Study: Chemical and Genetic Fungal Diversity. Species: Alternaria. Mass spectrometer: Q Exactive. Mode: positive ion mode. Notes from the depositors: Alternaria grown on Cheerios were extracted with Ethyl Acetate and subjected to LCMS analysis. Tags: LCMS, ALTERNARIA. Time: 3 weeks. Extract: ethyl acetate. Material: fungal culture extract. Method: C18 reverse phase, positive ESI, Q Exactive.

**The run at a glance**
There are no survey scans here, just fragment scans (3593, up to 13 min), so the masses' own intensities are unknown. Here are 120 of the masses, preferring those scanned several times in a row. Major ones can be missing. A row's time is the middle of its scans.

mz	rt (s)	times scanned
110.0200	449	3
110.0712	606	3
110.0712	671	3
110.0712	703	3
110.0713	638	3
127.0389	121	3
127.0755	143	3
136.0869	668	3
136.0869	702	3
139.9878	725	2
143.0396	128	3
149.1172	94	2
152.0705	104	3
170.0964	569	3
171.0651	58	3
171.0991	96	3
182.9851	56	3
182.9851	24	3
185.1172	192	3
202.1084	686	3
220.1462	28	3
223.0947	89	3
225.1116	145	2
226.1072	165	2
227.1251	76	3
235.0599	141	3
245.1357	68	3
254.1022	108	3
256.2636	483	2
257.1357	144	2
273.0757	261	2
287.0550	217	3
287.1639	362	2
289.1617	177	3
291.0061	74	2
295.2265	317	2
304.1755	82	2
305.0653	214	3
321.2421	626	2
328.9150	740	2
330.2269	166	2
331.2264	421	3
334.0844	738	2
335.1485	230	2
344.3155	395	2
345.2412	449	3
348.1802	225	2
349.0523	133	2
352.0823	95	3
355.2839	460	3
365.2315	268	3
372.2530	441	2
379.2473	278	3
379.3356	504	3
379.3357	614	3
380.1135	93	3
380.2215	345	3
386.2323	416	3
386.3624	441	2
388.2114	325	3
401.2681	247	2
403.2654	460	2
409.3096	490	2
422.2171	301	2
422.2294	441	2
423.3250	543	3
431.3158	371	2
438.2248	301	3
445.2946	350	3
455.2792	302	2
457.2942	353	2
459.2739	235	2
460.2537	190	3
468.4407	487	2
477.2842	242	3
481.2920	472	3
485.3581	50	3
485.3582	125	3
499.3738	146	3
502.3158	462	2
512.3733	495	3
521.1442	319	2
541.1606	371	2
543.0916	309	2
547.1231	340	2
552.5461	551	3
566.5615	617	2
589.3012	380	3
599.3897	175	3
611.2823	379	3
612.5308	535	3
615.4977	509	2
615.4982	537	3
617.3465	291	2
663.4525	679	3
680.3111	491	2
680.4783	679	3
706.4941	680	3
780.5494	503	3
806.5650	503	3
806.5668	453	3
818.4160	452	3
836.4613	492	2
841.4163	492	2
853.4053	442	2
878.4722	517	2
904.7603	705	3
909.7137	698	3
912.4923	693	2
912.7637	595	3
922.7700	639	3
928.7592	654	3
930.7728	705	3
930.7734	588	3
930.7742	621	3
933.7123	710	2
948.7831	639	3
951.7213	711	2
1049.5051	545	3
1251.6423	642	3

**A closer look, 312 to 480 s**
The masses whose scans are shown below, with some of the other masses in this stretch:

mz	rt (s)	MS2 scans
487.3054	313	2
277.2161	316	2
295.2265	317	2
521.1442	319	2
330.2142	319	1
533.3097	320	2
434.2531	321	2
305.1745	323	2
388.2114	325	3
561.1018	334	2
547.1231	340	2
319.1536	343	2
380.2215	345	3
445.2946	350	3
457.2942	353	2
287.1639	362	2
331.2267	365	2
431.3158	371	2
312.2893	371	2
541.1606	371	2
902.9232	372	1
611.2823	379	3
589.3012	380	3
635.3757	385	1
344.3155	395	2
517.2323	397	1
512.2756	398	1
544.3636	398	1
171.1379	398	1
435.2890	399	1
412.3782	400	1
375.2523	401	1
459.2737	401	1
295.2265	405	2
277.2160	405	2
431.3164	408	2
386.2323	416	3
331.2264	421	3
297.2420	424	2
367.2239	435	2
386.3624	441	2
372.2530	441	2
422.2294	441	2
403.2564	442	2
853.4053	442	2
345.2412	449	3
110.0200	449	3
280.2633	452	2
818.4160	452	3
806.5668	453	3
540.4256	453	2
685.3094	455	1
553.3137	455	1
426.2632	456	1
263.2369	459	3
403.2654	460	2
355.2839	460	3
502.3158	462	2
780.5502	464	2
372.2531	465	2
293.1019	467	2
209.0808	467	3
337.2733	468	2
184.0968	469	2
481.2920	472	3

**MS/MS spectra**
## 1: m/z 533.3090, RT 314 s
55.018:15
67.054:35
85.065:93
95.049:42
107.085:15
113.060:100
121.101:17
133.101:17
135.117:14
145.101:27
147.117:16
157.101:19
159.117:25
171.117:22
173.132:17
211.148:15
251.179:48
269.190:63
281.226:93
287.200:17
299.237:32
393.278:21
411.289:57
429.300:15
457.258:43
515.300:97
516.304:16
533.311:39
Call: Likely formula C30H44O8 ([M+H]+, ion C30H45O8+). Estimated probability 0.94.
Peak assignments: m/z 55.018 C3H3O+; m/z 67.054 C5H7+; m/z 85.065 C5H9O+; m/z 95.049 C6H7O+; m/z 107.085 C8H11+; m/z 113.060 C6H9O2+; m/z 121.101 C9H13+; m/z 133.101 C10H13+; m/z 135.117 C10H15+; m/z 145.101 C11H13+; m/z 147.117 C11H15+; m/z 157.101 C12H13+; m/z 159.117 C12H15+; m/z 171.117 C13H15+; m/z 173.132 C13H17+; m/z 211.148 C16H19+; m/z 251.179 C19H23+; m/z 269.190 C19H25O+; m/z 281.226 C21H29+; m/z 287.200 C19H27O2+; m/z 299.237 C21H31O+; m/z 393.278 C27H37O2+ (loss of C3H8O6); m/z 411.289 C27H39O3+ (loss of C3H6O5); m/z 429.300 C27H41O4+ (loss of C3H4O4); m/z 457.258 C27H37O6+ (loss of C3H8O2); m/z 515.300 C30H43O7+ (loss of H2O); m/z 533.311 C30H45O8+ (precursor)

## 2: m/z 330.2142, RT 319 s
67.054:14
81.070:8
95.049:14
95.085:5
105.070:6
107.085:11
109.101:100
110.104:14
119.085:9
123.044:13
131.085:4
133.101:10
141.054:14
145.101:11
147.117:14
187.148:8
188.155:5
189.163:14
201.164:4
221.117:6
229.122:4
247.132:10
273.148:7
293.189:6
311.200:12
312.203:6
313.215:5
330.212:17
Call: Low-mass fragments fit 147.117 C11H15+, 145.101 C11H13+, 133.101 C10H13+, 123.044 C7H7O2+, 119.085 C9H11+, 109.101 C8H13+, 107.085 C8H11+, 105.070 C8H9+, 95.049 C6H7O+, 81.070 C6H9+, 67.054 C5H7+.

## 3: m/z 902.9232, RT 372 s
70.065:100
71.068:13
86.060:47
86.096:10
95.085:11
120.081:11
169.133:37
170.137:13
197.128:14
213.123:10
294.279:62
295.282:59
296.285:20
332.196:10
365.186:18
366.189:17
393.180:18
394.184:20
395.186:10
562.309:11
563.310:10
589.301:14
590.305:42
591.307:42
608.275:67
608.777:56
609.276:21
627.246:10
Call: Low-mass fragments fit 169.133 C9H17N2O+, 120.081 C8H10N+, 95.085 C7H11+, 86.096 C5H12N+, 86.060 C4H8NO+, 70.065 C4H8N+. Commonly read as 70.065 (proline immonium), though other structures fit.

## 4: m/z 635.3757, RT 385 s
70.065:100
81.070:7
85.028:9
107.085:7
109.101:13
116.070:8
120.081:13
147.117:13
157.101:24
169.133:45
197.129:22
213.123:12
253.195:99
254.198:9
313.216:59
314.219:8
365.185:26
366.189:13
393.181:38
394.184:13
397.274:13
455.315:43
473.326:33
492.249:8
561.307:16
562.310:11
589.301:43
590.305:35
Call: Low-mass fragments fit 169.133 C9H17N2O+, 157.101 C12H13+, 147.117 C11H15+, 120.081 C8H10N+, 116.070 C5H10NO2+, 109.101 C8H13+, 107.085 C8H11+, 85.028 C4H5O2+, 81.070 C6H9+, 70.065 C4H8N+. Commonly read as 70.065 (proline immonium), though other structures fit.

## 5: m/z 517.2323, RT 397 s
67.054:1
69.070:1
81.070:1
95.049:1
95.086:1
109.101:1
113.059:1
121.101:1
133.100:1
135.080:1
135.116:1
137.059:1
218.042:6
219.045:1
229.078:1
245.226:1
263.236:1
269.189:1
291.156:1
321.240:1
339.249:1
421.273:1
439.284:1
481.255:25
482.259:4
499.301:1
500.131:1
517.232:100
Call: Likely formula C27H39ClO6 ([M+Na]+, ion C27H39ClNaO6+). Estimated probability 0.79.
Peak assignments: m/z 81.070 C6H9+; m/z 95.049 C6H7O+; m/z 95.086 C7H11+; m/z 321.240 C18H34NaO3+ (loss of C9H5ClO3); m/z 481.255 C27H38NaO6+ (loss of HCl); m/z 517.232 C27H39ClNaO6+ (precursor)

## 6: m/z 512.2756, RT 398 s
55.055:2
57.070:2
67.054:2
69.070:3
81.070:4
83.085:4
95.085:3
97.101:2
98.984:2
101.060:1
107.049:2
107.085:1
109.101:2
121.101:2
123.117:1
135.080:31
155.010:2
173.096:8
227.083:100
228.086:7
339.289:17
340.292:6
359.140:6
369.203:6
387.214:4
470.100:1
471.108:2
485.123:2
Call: Comes out with scan 5, and the two masses fit one molecule, C27H39ClO6, as [M+Na]+ there and [M+NH4]+ here. That would make the ion C27H43ClNO6+.
Candidates for C27H39ClO6 [M+NH4]+, with the chance of each: CCCCOCCOCC(O)COc1ccc(C(C)(C)c2ccc(OCC(O)CCl)cc2)cc1 (in silico) 19%; other 81%
Peak assignments: m/z 135.080 C9H11O+; m/z 173.096 C12H13O+; m/z 227.083 C12H16ClO2+; m/z 339.289 C21H39O3+ (loss of C6H4ClNO3); m/z 369.203 C17H34ClO6+ (loss of C10H9N)

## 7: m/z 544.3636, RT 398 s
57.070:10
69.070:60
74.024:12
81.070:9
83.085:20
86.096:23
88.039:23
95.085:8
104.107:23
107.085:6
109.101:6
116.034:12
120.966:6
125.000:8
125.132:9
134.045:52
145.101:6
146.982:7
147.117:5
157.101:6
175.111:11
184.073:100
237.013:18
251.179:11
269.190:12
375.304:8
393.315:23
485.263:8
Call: Low-mass fragments fit 157.101 C12H13+, 147.117 C11H15+, 145.101 C11H13+, 125.132 C9H17+, 116.034 C4H6NO3+, 109.101 C8H13+, 107.085 C8H11+, 104.107 C5H14NO+, 95.085 C7H11+, 88.039 C3H6NO2+, 86.096 C5H12N+, 83.085 C6H11+, 81.070 C6H9+, 74.024 C2H4NO2+, 69.070 C5H9+, 57.070 C4H9+. Commonly read as 104.107 (choline), though other structures fit. Tentative formulas, best first: C32H50NO6+, score 0.49.

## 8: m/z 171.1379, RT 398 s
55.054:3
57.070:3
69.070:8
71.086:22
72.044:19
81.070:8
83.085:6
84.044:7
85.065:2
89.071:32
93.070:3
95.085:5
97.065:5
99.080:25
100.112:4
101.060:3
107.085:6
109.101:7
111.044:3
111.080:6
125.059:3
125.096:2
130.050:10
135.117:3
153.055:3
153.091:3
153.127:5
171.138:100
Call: Likely formula C10H18O2 ([M+H]+, ion C10H19O2+). Estimated probability 0.97.
Candidates for C10H18O2 [M+H]+, with the chance of each: 3-methylnonane-2,4-dione, CCCCCC(=O)C(C)C(C)=O 12%; other 88%
Peak assignments: m/z 55.054 C4H7+ (loss of C6H12O2); m/z 57.070 C4H9+ (loss of C6H10O2); m/z 69.070 C5H9+ (loss of C5H10O2); m/z 71.086 C5H11+ (loss of C5H8O2); m/z 81.070 C6H9+ (loss of C4H10O2); m/z 83.085 C6H11+ (loss of C4H8O2); m/z 85.065 C5H9O+ (loss of C5H10O); m/z 93.070 C7H9+; m/z 95.085 C7H11+ (loss of C3H8O2); m/z 97.065 C6H9O+ (loss of C4H10O); m/z 99.080 C6H11O+ (loss of C4H8O); m/z 101.060 C5H9O2+ (loss of C5H10); m/z 107.085 C8H11+; m/z 109.101 C8H13+ (loss of C2H6O2); m/z 111.080 C7H11O+ (loss of C3H8O); m/z 125.096 C8H13O+ (loss of C2H6O); m/z 135.117 C10H15+ (loss of 2 H2O); m/z 153.127 C10H17O+ (loss of H2O); m/z 171.138 C10H19O2+ (precursor)

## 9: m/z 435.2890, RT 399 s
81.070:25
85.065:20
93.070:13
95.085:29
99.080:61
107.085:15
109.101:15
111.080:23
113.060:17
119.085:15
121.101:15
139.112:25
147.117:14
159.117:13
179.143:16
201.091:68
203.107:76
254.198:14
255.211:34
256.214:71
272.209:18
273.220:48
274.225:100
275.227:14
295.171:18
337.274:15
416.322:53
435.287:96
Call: The ion is C29H39O3+. Another ion of the same compound would help confirm this. Estimated probability 0.96.
Peak assignments: m/z 81.070 C6H9+; m/z 85.065 C5H9O+; m/z 93.070 C7H9+; m/z 95.085 C7H11+; m/z 99.080 C6H11O+; m/z 107.085 C8H11+; m/z 109.101 C8H13+; m/z 111.080 C7H11O+; m/z 113.060 C6H9O2+; m/z 119.085 C9H11+; m/z 121.101 C9H13+; m/z 139.112 C9H15O+; m/z 147.117 C11H15+; m/z 159.117 C12H15+; m/z 179.143 C12H19O+; m/z 201.091 C13H13O2+; m/z 203.107 C13H15O2+; m/z 255.211 C19H27+ (loss of C10H12O3); m/z 435.287 C29H39O3+ (precursor)

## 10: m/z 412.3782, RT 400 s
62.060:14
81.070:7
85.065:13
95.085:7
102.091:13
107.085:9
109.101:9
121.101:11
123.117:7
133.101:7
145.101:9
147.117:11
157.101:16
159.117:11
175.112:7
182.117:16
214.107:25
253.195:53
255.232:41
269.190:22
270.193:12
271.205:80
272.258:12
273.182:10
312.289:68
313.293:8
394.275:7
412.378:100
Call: Likely formula C25H49NO3 ([M+H]+, ion C25H50NO3+). Estimated probability 0.83. Likely class: Fatty Acyls. A better scan would help confirm this.
Candidates for C25H49NO3 [M+H]+, with the chance of each: CCCCCCCCCCCCCC(=O)OCCN1C(C)(C)CC(O)CC1(C)C (in silico) 15%; other 85%
Peak assignments: m/z 62.060 C2H8NO+; m/z 81.070 C6H9+; m/z 85.065 C5H9O+; m/z 95.085 C7H11+; m/z 102.091 C5H12NO+; m/z 107.085 C8H11+; m/z 109.101 C8H13+; m/z 121.101 C9H13+; m/z 123.117 C9H15+; m/z 133.101 C10H13+; m/z 145.101 C11H13+; m/z 147.117 C11H15+; m/z 157.101 C12H13+; m/z 159.117 C12H15+; m/z 175.112 C12H15O+; m/z 182.117 C10H16NO2+; m/z 255.232 C16H31O2+ (loss of C9H19NO); m/z 272.258 C16H34NO2+ (loss of C9H16O); m/z 312.289 C19H38NO2+ (loss of C6H12O); m/z 412.378 C25H50NO3+ (precursor)

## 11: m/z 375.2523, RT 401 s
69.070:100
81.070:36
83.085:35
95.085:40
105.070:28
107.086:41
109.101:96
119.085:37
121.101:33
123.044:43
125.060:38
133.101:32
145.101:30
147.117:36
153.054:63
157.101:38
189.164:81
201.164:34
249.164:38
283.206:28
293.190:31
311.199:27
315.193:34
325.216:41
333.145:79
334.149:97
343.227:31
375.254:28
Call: Likely formula C23H34O4 ([M+H]+, ion C23H35O4+). Estimated probability 0.81. Likely class: Prenol lipids.
Peak assignments: m/z 69.070 C5H9+; m/z 81.070 C6H9+; m/z 83.085 C6H11+; m/z 95.085 C7H11+; m/z 105.070 C8H9+; m/z 107.086 C8H11+; m/z 109.101 C8H13+; m/z 119.085 C9H11+; m/z 121.101 C9H13+; m/z 123.044 C7H7O2+; m/z 125.060 C7H9O2+; m/z 133.101 C10H13+; m/z 145.101 C11H13+; m/z 147.117 C11H15+; m/z 153.054 C8H9O3+; m/z 157.101 C12H13+; m/z 189.164 C14H21+ (loss of C9H14O4); m/z 201.164 C15H21+ (loss of C8H14O4); m/z 283.206 C20H27O+ (loss of C3H8O3); m/z 293.190 C21H25O+; m/z 311.199 C21H27O2+; m/z 325.216 C22H29O2+; m/z 343.227 C22H31O3+ (loss of CH4O); m/z 375.254 C23H35O4+ (precursor)

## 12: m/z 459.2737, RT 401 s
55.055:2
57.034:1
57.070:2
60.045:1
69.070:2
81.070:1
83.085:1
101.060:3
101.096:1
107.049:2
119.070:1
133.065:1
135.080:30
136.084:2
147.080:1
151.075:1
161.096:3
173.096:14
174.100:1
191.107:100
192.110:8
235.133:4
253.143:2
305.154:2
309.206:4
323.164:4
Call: Likely CCCCOCCOCC(O)COc1ccc(C(C)(C)c2ccc(OCC3CO3)cc2)cc1 (C27H38O6, [M+H]+). Estimated probability 0.71. Likely class: Benzene and substituted derivatives.
Candidates for C27H38O6 [M+H]+, with the chance of each: CCCCOCCOCC(O)COc1ccc(C(C)(C)c2ccc(OCC3CO3)cc2)cc1 71%; other 29%
Peak assignments: m/z 135.080 C9H11O+; m/z 173.096 C12H13O+; m/z 191.107 C12H15O2+ from *C(C)(C)c1ccc(OCC2CO2)cc1; m/z 235.133 C14H19O3+; m/z 309.206 C18H29O4+ from *C(C)(C)c1ccc(OCC(O)COCCOCCCC)cc1

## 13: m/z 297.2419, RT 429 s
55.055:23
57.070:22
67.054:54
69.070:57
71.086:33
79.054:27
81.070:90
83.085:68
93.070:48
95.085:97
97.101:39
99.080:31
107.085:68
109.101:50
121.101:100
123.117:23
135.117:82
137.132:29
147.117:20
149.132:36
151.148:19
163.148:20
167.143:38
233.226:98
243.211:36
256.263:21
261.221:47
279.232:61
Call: The ion is C18H33O3+. Estimated probability 1.00.
Peak assignments: m/z 55.055 C4H7+; m/z 57.070 C4H9+; m/z 67.054 C5H7+; m/z 69.070 C5H9+; m/z 71.086 C5H11+; m/z 79.054 C6H7+; m/z 81.070 C6H9+; m/z 83.085 C6H11+; m/z 93.070 C7H9+; m/z 95.085 C7H11+; m/z 97.101 C7H13+; m/z 99.080 C6H11O+ (loss of C12H22O2); m/z 107.085 C8H11+ (loss of C10H22O3); m/z 109.101 C8H13+ (loss of C10H20O3); m/z 121.101 C9H13+ (loss of C9H20O3); m/z 123.117 C9H15+ (loss of C9H18O3); m/z 135.117 C10H15+ (loss of C8H18O3); m/z 137.132 C10H17+ (loss of C8H16O3); m/z 147.117 C11H15+; m/z 149.132 C11H17+ (loss of C7H16O3); m/z 151.148 C11H19+ (loss of C7H14O3); m/z 163.148 C12H19+ (loss of C6H14O3); m/z 167.143 C11H19O+ (loss of C7H14O2); m/z 233.226 C17H29+ (loss of CH2O2 + H2O); m/z 243.211 C18H27+ (loss of 3 H2O); m/z 261.221 C18H29O+ (loss of 2 H2O); m/z 279.232 C18H31O2+ (loss of H2O)

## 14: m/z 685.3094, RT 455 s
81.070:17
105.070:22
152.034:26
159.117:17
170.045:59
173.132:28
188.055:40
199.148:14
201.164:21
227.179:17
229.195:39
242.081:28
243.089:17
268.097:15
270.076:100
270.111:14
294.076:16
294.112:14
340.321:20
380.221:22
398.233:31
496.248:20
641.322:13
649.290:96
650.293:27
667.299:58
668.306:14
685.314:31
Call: Precursor loses H2O to 667.299, 2 H2O to 649.290. Tentative formulas, best first: C37H44F3N2O7+, score 0.78; C37H46N2NaO9+, score 0.19. Top candidate: [M+H]+ of C37H43F3N2O7. If C37H44F3N2O7+: fragment formulas: 667.299 C37H42F3N2O6+, 649.290 C37H40F3N2O5+, 380.221 C24H30NO3+, 294.112 C18H16NO3+, 294.076 C17H12NO4+, 270.111 C16H16NO3+, 242.081 C14H12NO3+, 229.195 C17H25+, 227.179 C17H23+, 201.164 C15H21+, 199.148 C15H19+, 173.132 C13H17+, 170.045 C7H8NO4+, 159.117 C12H15+, 152.034 C7H6NO3+, 105.070 C8H9+, 81.070 C6H9+.

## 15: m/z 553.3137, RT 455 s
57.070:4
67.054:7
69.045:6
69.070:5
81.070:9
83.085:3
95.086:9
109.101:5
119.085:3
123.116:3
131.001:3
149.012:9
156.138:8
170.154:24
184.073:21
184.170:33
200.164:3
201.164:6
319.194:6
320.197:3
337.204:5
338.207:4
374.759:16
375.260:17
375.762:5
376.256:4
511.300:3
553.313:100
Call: Low-mass fragments fit 170.154 C10H20NO+, 156.138 C9H18NO+, 123.116 C9H15+, 119.085 C9H11+, 109.101 C8H13+, 95.086 C7H11+, 83.085 C6H11+, 81.070 C6H9+, 69.070 C5H9+, 69.045 C3H5N2+, 67.054 C5H7+, 57.070 C4H9+.

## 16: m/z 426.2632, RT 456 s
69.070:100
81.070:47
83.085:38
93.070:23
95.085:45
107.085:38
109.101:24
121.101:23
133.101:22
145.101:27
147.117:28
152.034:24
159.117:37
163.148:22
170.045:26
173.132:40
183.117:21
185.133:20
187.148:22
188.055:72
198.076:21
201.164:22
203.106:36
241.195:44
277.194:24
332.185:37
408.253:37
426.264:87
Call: Tentative composition C26H36NO4+. Estimated probability 0.87.
Peak assignments: m/z 69.070 C5H9+; m/z 81.070 C6H9+; m/z 83.085 C6H11+; m/z 93.070 C7H9+; m/z 95.085 C7H11+; m/z 107.085 C8H11+; m/z 109.101 C8H13+; m/z 121.101 C9H13+; m/z 133.101 C10H13+; m/z 145.101 C11H13+; m/z 147.117 C11H15+; m/z 152.034 C7H6NO3+; m/z 159.117 C12H15+; m/z 163.148 C12H19+; m/z 170.045 C7H8NO4+; m/z 173.132 C13H17+; m/z 183.117 C14H15+; m/z 185.133 C14H17+; m/z 187.148 C14H19+; m/z 198.076 C9H12NO4+; m/z 201.164 C15H21+; m/z 203.106 C13H15O2+; m/z 241.195 C18H25+ (loss of C8H11NO4); m/z 277.194 C21H25+ (loss of C5H11NO4); m/z 332.185 C19H26NO4+ (loss of C7H10); m/z 408.253 C26H34NO3+ (loss of H2O); m/z 426.264 C26H36NO4+ (precursor)

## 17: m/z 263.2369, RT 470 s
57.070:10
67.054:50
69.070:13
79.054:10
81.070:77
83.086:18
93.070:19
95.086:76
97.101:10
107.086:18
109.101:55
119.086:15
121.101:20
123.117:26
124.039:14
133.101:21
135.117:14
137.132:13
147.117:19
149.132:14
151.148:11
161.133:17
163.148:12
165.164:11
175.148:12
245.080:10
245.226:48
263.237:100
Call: The ion is C18H31O+. Estimated probability 1.00.
Peak assignments: m/z 57.070 C4H9+; m/z 67.054 C5H7+ (loss of C13H24O); m/z 69.070 C5H9+ (loss of C13H22O); m/z 79.054 C6H7+ (loss of C12H24O); m/z 81.070 C6H9+ (loss of C12H22O); m/z 83.086 C6H11+ (loss of C12H20O); m/z 93.070 C7H9+ (loss of C11H22O); m/z 95.086 C7H11+ (loss of C11H20O); m/z 97.101 C7H13+ (loss of C11H18O); m/z 107.086 C8H11+ (loss of C10H20O); m/z 109.101 C8H13+ (loss of C10H18O); m/z 119.086 C9H11+ (loss of C9H20O); m/z 121.101 C9H13+ (loss of C9H18O); m/z 123.117 C9H15+ (loss of C9H16O); m/z 133.101 C10H13+ (loss of C8H18O); m/z 135.117 C10H15+ (loss of C8H16O); m/z 137.132 C10H17+ (loss of C8H14O); m/z 147.117 C11H15+ (loss of C7H16O); m/z 149.132 C11H17+ (loss of C7H14O); m/z 151.148 C11H19+ (loss of C7H12O); m/z 161.133 C12H17+ (loss of C6H14O); m/z 163.148 C12H19+ (loss of C6H12O); m/z 165.164 C12H21+ (loss of C6H10O); m/z 175.148 C13H19+ (loss of C5H12O); m/z 245.226 C18H29+ (loss of H2O); m/z 263.237 C18H31O+ (precursor)

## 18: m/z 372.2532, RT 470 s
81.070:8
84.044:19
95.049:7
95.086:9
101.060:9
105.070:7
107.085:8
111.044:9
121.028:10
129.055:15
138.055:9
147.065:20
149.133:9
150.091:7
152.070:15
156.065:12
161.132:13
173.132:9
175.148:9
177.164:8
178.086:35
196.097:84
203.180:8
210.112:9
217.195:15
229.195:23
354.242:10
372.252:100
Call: Likely formula C23H33NO3 ([M+H]+, ion C23H34NO3+). Estimated probability 0.86.
Peak assignments: m/z 81.070 C6H9+; m/z 84.044 C4H6NO+; m/z 95.049 C6H7O+; m/z 95.086 C7H11+; m/z 101.060 C5H9O2+; m/z 105.070 C8H9+; m/z 107.085 C8H11+; m/z 111.044 C6H7O2+; m/z 121.028 C7H5O2+; m/z 129.055 C6H9O3+; m/z 138.055 C7H8NO2+; m/z 149.133 C11H17+; m/z 150.091 C9H12NO+; m/z 152.070 C8H10NO2+; m/z 156.065 C7H10NO3+; m/z 161.132 C12H17+; m/z 173.132 C13H17+ (loss of C10H17NO3); m/z 175.148 C13H19+ (loss of C10H15NO3); m/z 177.164 C13H21+ (loss of C10H13NO3); m/z 178.086 C10H12NO2+ (loss of C13H22O); m/z 196.097 C10H14NO3+ (loss of C13H20); m/z 203.180 C15H23+ (loss of C8H11NO3); m/z 210.112 C11H16NO3+ (loss of C12H18); m/z 217.195 C16H25+ (loss of C7H9NO3); m/z 229.195 C17H25+ (loss of C6H9NO3); m/z 354.242 C23H32NO2+ (loss of H2O); m/z 372.252 C23H34NO3+ (precursor)

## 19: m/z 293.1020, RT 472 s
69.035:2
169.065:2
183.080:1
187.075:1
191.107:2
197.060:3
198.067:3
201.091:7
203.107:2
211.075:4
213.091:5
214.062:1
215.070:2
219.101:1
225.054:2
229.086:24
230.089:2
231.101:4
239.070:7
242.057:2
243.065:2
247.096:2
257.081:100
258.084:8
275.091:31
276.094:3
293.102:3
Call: Level 2: Altenuene | C15H16O6 | [M+H]+ | COc1cc(O)c2c(c1)C1=CC(O)C(O)CC1(C)OC2=O.
Peak assignments: m/z 169.065 C12H9O+ (loss of C3H8O5); m/z 191.107 C12H15O2+ (loss of C3H2O4); m/z 197.060 C13H9O2+; m/z 201.091 C13H13O2+ (loss of C2H4O4); m/z 203.107 C13H15O2+ (loss of C2H2O4); m/z 211.075 C14H11O2+; m/z 213.091 C14H13O2+ (loss of CH4O4); m/z 215.070 C13H11O3+ (loss of C2H6O3); m/z 225.054 C14H9O3+; m/z 229.086 C14H13O3+ (loss of CH2O2 + H2O); m/z 231.101 C14H15O3+ (loss of CH2O3); m/z 239.070 C15H11O3+ (loss of 3 H2O); m/z 257.081 C15H13O4+ (loss of 2 H2O); m/z 275.091 C15H15O5+ (loss of H2O); m/z 293.102 C15H17O6+ (precursor)

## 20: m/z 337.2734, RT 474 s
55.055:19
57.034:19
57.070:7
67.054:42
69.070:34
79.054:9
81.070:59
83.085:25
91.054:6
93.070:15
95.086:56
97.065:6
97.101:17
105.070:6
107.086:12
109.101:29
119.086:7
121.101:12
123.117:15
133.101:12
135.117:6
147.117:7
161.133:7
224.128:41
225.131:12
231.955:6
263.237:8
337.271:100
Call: The ion is C21H37O3+. Estimated probability 0.93.
Peak assignments: m/z 55.055 C4H7+; m/z 57.034 C3H5O+; m/z 57.070 C4H9+; m/z 67.054 C5H7+; m/z 69.070 C5H9+; m/z 79.054 C6H7+; m/z 81.070 C6H9+; m/z 83.085 C6H11+; m/z 91.054 C7H7+; m/z 93.070 C7H9+; m/z 95.086 C7H11+; m/z 97.065 C6H9O+; m/z 97.101 C7H13+; m/z 105.070 C8H9+; m/z 107.086 C8H11+; m/z 109.101 C8H13+; m/z 119.086 C9H11+; m/z 121.101 C9H13+; m/z 123.117 C9H15+; m/z 133.101 C10H13+; m/z 135.117 C10H15+; m/z 147.117 C11H15+ (loss of C10H22O3); m/z 161.133 C12H17+ (loss of C9H20O3); m/z 263.237 C18H31O+ (loss of C3H6O2); m/z 337.271 C21H37O3+ (precursor)

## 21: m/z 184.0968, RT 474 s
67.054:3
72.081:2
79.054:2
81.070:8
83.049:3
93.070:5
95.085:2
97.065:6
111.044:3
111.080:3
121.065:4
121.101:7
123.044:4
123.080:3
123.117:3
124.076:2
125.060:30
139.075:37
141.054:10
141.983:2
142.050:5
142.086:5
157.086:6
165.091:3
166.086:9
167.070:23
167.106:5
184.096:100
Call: Likely formula C9H13NO3 ([M+H]+, ion C9H14NO3+). Estimated probability 0.93.
Candidates for C9H13NO3 [M+H]+, with the chance of each: 3-Aipta, CC(=O)C1=C(O)C(C(C)C)NC1=O 20%; other 80%
Peak assignments: m/z 67.054 C5H7+ (loss of C4H7NO3); m/z 72.081 C4H10N+ (loss of C5H4O3); m/z 79.054 C6H7+ (loss of C3H7NO3); m/z 81.070 C6H9+ (loss of C3H5NO3); m/z 83.049 C5H7O+ (loss of C4H7NO2); m/z 93.070 C7H9+ (loss of C2H5NO3); m/z 95.085 C7H11+ (loss of C2H3NO3); m/z 97.065 C6H9O+ (loss of C3H5NO2); m/z 111.044 C6H7O2+ (loss of C3H7NO); m/z 111.080 C7H11O+ (loss of C2H3NO2); m/z 121.065 C8H9O+ (loss of CH5NO2); m/z 123.044 C7H7O2+ (loss of C2H7NO); m/z 123.080 C8H11O+ (loss of CH3NO2); m/z 124.076 C7H10NO+ (loss of C2H4O2); m/z 125.060 C7H9O2+ (loss of C2H5NO); m/z 139.075 C8H11O2+ (loss of CH3NO); m/z 141.054 C7H9O3+ (loss of C2H5N); m/z 142.050 C6H8NO3+ (loss of C3H6); m/z 142.086 C7H12NO2+ (loss of C2H2O); m/z 157.086 C8H13O3+ (loss of HCN); m/z 166.086 C9H12NO2+ (loss of H2O); m/z 167.070 C9H11O3+ (loss of NH3); m/z 184.096 C9H14NO3+ (precursor)

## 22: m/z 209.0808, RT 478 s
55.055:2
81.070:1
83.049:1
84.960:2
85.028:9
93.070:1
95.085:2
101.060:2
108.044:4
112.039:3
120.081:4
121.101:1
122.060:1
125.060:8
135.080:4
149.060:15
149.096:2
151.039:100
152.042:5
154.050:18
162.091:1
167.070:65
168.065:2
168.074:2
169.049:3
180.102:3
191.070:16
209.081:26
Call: The ion is C11H13O4+. Estimated probability 1.00.
Peak assignments: m/z 85.028 C4H5O2+ (loss of C7H8O2); m/z 125.060 C7H9O2+ (loss of C4H4O2); m/z 135.080 C9H11O+ (loss of C2H2O3); m/z 149.060 C9H9O2+ (loss of C2H4O2); m/z 151.039 C8H7O3+ (loss of C3H6O); m/z 167.070 C9H11O3+ (loss of C2H2O); m/z 191.070 C11H11O3+ (loss of H2O); m/z 209.081 C11H13O4+ (precursor)

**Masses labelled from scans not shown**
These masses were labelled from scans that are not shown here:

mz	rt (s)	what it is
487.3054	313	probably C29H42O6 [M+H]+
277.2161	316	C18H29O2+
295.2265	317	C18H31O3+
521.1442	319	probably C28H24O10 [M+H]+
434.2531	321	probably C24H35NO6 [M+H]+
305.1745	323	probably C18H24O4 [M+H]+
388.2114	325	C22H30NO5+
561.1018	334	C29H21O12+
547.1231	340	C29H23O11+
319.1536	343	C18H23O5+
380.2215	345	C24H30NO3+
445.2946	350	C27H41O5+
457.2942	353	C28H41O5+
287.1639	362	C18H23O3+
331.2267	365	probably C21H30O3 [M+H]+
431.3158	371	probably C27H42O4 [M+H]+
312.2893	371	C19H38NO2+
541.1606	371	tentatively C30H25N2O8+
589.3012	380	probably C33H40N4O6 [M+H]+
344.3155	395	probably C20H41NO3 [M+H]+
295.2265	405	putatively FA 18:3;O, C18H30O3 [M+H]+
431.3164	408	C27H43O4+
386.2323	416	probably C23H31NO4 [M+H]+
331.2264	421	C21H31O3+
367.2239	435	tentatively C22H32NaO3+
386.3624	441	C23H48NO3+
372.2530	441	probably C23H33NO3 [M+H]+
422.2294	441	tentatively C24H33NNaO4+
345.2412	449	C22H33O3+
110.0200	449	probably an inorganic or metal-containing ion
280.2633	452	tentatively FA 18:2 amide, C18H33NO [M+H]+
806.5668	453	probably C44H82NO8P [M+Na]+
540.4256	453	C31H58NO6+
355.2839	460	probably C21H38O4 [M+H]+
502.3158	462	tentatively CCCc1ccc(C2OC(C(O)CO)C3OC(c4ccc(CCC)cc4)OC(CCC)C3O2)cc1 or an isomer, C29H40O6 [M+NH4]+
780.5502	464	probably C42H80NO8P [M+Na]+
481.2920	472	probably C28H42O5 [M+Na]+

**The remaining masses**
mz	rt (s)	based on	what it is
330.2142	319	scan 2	unknown
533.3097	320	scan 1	probably C30H44O8 [M+H]+
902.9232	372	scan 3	unknown
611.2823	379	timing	probably [M+Na]+ of the molecule that gives 589.3012 (C33H40N4O6)
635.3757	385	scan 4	unknown
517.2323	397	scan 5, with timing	probably [M+Na]+ of the molecule that gives 512.2756 (C27H39ClO6)
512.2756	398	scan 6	probably C27H39ClO6 [M+NH4]+
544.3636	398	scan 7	unknown
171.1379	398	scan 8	probably C10H18O2 [M+H]+
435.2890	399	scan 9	probably C29H39O3+
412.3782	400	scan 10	probably C25H49NO3 [M+H]+
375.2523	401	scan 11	probably C23H34O4 [M+H]+
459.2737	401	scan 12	likely CCCCOCCOCC(O)COc1ccc(C(C)(C)c2ccc(OCC3CO3)cc2)cc1, C27H38O6 [M+H]+, usually a lab contaminant
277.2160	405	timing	probably [M+H-H2O]+ of the molecule that gives 295.2265 (putatively FA 18:3;O)
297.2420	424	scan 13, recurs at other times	C18H33O3+ (perhaps background, or a peak's tail)
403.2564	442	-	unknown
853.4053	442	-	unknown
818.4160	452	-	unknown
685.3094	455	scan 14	unknown
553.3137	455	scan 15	unknown
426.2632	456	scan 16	tentatively C26H36NO4+
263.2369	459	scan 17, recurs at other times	C18H31O+ (perhaps background, or a peak's tail)
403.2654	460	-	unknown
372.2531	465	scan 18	probably C23H33NO3 [M+H]+
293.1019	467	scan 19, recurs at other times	putatively Altenuene, C15H16O6 [M+H]+ (perhaps background, or a peak's tail)
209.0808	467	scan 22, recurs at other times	C11H13O4+ (perhaps background, or a peak's tail)
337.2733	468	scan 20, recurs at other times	C21H37O3+ (perhaps background, or a peak's tail)
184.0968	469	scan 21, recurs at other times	probably C9H13NO3 [M+H]+ (perhaps background, or a peak's tail)

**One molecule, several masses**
- At 380 s, 2 masses probably come from one molecule, C33H40N4O6: 589.3012 [M+H]+ and 611.2823 [M+Na]+.
- At 398 s, 2 masses probably come from one molecule, C27H39ClO6: 512.2756 [M+NH4]+ and 517.2323 [M+Na]+.
- At 405 s, 2 masses probably come from one molecule, putatively FA 18:3;O (C18H30O3): 295.2265 [M+H]+ and 277.2160 [M+H-H2O]+.